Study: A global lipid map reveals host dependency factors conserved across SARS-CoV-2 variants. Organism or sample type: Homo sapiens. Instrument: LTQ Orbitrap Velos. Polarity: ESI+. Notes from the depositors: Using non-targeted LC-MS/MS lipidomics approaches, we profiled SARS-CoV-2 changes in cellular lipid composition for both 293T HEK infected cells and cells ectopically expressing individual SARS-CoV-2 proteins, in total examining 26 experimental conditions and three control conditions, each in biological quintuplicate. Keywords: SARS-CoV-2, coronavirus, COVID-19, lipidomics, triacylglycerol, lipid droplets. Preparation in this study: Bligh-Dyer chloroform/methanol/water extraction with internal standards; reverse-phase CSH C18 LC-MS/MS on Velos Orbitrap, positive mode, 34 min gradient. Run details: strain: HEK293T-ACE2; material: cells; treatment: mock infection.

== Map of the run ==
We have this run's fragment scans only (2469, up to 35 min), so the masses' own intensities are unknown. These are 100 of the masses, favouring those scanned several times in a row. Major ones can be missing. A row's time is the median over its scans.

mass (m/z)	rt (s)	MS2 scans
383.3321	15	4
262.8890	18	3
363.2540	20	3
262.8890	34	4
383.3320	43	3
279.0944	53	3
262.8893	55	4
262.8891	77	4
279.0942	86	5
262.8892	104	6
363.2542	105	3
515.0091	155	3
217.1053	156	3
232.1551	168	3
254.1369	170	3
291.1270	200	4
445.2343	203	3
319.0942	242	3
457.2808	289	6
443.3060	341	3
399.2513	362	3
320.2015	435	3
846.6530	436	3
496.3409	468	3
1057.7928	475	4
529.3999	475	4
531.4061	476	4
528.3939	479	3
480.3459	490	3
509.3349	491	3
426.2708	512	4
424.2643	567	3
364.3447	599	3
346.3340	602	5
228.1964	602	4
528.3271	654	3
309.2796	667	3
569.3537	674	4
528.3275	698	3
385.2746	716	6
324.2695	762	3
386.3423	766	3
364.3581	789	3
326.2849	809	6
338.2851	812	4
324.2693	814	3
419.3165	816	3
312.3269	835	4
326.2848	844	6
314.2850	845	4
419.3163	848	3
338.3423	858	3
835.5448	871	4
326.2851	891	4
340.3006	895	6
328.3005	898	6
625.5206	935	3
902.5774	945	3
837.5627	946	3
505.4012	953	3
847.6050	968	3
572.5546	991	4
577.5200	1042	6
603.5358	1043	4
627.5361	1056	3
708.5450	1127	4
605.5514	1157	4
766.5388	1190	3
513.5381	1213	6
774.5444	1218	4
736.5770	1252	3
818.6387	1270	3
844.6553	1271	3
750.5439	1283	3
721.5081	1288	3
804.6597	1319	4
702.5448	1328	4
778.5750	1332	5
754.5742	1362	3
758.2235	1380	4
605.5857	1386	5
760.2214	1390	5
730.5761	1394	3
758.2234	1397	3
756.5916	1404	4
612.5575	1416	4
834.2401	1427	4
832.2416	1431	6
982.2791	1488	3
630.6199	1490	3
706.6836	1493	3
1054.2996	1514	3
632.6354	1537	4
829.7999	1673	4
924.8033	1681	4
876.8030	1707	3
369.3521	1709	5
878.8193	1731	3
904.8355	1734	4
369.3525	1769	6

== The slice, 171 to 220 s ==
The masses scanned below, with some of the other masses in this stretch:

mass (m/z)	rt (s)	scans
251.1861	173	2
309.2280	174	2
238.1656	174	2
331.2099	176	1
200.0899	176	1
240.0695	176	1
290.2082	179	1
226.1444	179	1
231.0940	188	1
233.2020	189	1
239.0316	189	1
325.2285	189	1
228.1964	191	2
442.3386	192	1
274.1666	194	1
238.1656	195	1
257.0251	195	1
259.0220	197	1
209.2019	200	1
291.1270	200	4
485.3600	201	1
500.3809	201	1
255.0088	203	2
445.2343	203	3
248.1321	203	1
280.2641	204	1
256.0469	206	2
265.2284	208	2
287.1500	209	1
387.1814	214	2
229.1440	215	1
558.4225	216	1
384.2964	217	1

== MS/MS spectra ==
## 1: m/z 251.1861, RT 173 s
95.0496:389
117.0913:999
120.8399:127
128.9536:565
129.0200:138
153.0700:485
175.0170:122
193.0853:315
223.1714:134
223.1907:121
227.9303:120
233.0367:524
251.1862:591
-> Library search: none. No formula scored well. Neutral losses: CO to 223.1907. Fragments with one fitting formula: 117.0913 C6H13O2+.

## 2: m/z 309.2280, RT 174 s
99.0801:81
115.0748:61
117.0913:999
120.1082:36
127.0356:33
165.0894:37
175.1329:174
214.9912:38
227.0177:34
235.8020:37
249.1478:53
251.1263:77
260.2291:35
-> [M+H]+ of C15H32O6; best candidate, uncertain: PPG (5), CC(O)COC(C)COC(C)COC(C)COC(C)CO. A better scan would help confirm this.
Peaks:
  m/z 175.1329 C9H19O3+ loss of C6H14O3
  m/z 117.0913 C6H13O2+ loss of C9H20O4
  m/z 115.0748 C6H11O2+
  m/z 99.0801 C6H11O+
Chance of each structure for C15H32O6 [M+H]+:
  PPG (5), CC(O)COC(C)COC(C)COC(C)COC(C)CO, p=0.53
  CC(O)COC(C)COCC(C)OCC(C)OCC(C)O, p=0.04
  CC(O)COCC(C)OC(C)COCC(C)OC(C)CO, p=0.04
  other, p=0.39

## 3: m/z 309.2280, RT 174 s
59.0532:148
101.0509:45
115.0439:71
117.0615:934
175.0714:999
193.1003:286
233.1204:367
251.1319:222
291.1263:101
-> Composition C15H33O6+; not identified further. A better scan would help confirm this. Much of the strong signal is not assigned to this ion.

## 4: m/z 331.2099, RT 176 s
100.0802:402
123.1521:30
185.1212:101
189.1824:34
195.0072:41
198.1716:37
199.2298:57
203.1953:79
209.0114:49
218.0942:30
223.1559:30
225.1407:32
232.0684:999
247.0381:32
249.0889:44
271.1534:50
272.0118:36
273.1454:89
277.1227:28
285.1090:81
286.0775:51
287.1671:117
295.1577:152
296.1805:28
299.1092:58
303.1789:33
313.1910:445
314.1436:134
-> Comes out with scan 2, and together they fit one molecule, C15H32O6, as [M+H]+ there and [M+Na]+ here. That would make the ion C15H32NaO6+.

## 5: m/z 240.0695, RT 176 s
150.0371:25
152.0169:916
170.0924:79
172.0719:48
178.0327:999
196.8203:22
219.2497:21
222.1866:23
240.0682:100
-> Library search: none. Tentative formulas, best first: C11H14NO3S+ 0.88. If right, neutral C11H13NO3S, [M+H]+. Assuming C11H14NO3S+: peaks explained: 178.0327 C9H8NOS+, 152.0169 C7H6NOS+.

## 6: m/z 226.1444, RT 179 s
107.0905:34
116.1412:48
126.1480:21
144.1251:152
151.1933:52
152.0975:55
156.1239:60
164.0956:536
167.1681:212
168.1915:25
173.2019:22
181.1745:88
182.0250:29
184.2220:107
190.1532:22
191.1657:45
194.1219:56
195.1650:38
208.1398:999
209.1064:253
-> Ion formula probably C12H20NO3+. Much of the strong signal is not assigned to this ion.

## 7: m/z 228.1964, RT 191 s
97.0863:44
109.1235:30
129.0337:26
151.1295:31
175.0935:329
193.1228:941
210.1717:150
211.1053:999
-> Ion formula probably C13H26NO2+. Much of the strong signal is not assigned to this ion.

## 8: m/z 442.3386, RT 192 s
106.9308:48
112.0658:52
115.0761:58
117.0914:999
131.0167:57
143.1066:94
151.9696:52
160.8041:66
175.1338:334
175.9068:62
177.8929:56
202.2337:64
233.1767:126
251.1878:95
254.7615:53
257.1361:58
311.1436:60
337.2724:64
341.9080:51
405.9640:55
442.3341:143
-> [M+NH4]+ of C21H44O8; best candidate, uncertain: PPG (7), CC(O)COC(C)COC(C)COC(C)COC(C)COC(C)COC(C)CO. A better scan would help confirm this.
Peaks:
  m/z 442.3341 precursor
  m/z 175.1338 C9H19O3+
  m/z 143.1066 C8H15O2+
  m/z 117.0914 C6H13O2+
  m/z 115.0761 C6H11O2+
Chance of each structure for C21H44O8 [M+NH4]+:
  PPG (7), CC(O)COC(C)COC(C)COC(C)COC(C)COC(C)COC(C)CO, p=0.53
  other, p=0.47

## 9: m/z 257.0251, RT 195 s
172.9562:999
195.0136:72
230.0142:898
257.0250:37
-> Ion C11H11Cl2N2O+, likely [M+H]+ of C11H10Cl2N2O; structure open. Class: Benzene and substituted derivatives.
Peaks:
  m/z 257.0250 precursor
  m/z 230.0142 C10H10Cl2NO+ loss of HCN
  m/z 172.9562 C7H3Cl2O+ loss of C4H8N2

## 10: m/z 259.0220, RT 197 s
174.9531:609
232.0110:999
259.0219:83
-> Ion formula probably C11H11Cl2N2O+. What was isolated is the M+2 isotope of that ion.

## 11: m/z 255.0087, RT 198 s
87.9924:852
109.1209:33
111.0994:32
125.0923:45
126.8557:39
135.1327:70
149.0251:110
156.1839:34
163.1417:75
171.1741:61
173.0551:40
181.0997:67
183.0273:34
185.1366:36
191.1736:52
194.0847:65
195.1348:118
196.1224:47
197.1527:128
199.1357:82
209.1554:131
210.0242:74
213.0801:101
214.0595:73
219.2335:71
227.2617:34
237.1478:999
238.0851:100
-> Ion formula probably C10H11N2S3+. A better scan would help confirm this. Much of the strong signal is not assigned to this ion.

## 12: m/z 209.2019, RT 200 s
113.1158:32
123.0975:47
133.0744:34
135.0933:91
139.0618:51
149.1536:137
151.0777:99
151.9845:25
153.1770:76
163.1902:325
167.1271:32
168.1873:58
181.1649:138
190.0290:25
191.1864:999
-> Ion formula probably C13H25N2+. A better scan would help confirm this. Much of the strong signal is not assigned to this ion.

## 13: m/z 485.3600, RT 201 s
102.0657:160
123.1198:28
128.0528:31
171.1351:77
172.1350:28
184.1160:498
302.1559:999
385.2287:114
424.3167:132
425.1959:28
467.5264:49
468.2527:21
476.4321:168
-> Composition C26H49N2O6+; not identified further. A better scan would help confirm this. Much of the strong signal is not assigned to this ion.

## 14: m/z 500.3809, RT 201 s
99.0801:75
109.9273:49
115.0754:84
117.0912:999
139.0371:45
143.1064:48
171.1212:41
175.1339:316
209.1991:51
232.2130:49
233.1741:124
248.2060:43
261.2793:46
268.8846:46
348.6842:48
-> Likely PPG (8), CC(O)COC(C)COC(C)COC(C)COC(C)COC(C)COC(C)COC(C)CO (C24H50O9, [M+NH4]+). Class: Organooxygen compounds.
Peaks:
  m/z 175.1339 C9H19O3+
  m/z 143.1064 C8H15O2+
  m/z 117.0912 C6H13O2+
  m/z 115.0754 C6H11O2+
  m/z 99.0801 C6H11O+
Chance of each structure for C24H50O9 [M+NH4]+:
  PPG (8), CC(O)COC(C)COC(C)COC(C)COC(C)COC(C)COC(C)COC(C)CO, p=0.74
  OCCCOCCCOCCCOCCCOCCCOCCCOCCCOCCCO, p=0.05
  CC(O)COC(C)COC(C)COC(C)COCC(C)OCC(C)OCC(C)OCC(C)O, p=0.04
  other, p=0.17

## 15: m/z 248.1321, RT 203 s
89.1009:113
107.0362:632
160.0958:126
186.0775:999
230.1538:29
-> Ion formula probably C11H22NO3S+. A better scan would help confirm this. Much of the strong signal is not assigned to this ion.

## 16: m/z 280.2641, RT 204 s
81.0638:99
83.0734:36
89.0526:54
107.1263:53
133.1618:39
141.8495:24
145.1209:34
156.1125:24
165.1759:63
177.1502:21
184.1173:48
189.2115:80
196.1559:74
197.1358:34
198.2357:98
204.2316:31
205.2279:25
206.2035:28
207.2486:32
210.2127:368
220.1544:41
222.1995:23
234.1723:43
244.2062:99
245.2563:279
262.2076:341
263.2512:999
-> Ion formula probably C18H34NO+. Much of the strong signal is not assigned to this ion.

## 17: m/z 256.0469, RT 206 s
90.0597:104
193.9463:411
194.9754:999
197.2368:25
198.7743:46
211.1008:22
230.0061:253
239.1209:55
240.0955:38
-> Composition C11H14NO2S2+; not identified further. A better scan would help confirm this. Much of the strong signal is not assigned to this ion.

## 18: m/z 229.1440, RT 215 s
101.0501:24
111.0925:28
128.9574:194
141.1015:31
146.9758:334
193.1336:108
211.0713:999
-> Composition C12H21O4+; not identified further. A better scan would help confirm this. Much of the strong signal is not assigned to this ion.

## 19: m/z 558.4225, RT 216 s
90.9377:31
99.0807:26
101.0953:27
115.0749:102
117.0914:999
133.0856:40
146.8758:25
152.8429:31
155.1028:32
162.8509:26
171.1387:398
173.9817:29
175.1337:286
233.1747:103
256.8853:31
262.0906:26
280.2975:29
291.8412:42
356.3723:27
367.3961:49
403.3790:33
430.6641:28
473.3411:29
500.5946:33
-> [M+NH4]+ of C27H56O10; a weak lead is PPG (9), CC(O)COC(C)COC(C)COC(C)COC(C)COC(C)COC(C)COC(C)COC(C)CO or something close to it.
Peaks:
  m/z 233.1747 C12H25O4+
  m/z 175.1337 C9H19O3+
  m/z 171.1387 C10H19O2+
  m/z 117.0914 C6H13O2+
  m/z 115.0749 C6H11O2+

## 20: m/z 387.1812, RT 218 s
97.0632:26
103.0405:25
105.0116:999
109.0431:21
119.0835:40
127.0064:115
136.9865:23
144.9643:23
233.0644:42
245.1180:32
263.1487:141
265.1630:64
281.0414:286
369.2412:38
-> Ion formula probably C22H27O6+. Another ion of the same compound would help confirm this. Much of the strong signal is not assigned to this ion.

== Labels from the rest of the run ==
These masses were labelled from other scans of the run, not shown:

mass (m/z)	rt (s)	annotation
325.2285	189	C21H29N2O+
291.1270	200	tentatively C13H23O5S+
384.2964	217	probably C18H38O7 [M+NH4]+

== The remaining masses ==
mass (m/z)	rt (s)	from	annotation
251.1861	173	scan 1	no label
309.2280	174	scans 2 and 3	tentatively PPG (5), C15H32O6 [M+H]+, usually a lab contaminant
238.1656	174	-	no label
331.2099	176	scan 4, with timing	probably [M+Na]+ of the molecule that gives 309.2280 (tentatively PPG (5)), usually a lab contaminant
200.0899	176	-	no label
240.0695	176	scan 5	no label
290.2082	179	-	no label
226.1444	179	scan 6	tentatively C12H20NO3+ (the spectrum may be mixed)
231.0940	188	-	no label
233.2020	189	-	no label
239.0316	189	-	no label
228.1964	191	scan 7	tentatively C13H26NO2+ (the spectrum may be mixed)
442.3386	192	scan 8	tentatively PPG (7), C21H44O8 [M+NH4]+, usually a lab contaminant
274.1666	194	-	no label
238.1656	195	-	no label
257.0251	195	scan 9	probably C11H10Cl2N2O [M+H]+
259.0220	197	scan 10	perhaps an isotope peak of C11H11Cl2N2O+
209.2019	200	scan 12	tentatively C13H25N2+ (the spectrum may be mixed)
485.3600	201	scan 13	probably C26H49N2O6+ (the spectrum may be mixed)
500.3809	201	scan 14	likely PPG (8), C24H50O9 [M+NH4]+, usually a lab contaminant
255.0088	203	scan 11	tentatively C10H11N2S3+ (the spectrum may be mixed)
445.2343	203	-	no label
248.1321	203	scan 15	tentatively C11H22NO3S+ (the spectrum may be mixed)
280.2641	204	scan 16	tentatively C18H34NO+ (the spectrum may be mixed)
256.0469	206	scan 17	probably C11H14NO2S2+ (the spectrum may be mixed)
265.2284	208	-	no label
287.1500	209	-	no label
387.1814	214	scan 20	tentatively C22H27O6+ (the spectrum may be mixed)
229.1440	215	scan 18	probably C12H21O4+ (the spectrum may be mixed)
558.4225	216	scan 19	tentatively PPG (9) or an isomer, C27H56O10 [M+NH4]+, usually a lab contaminant

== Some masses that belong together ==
- At 174 s, 2 masses probably come from one molecule, tentatively PPG (5) (C15H32O6), usually a lab contaminant: 309.2280 [M+H]+ and 331.2099 [M+Na]+.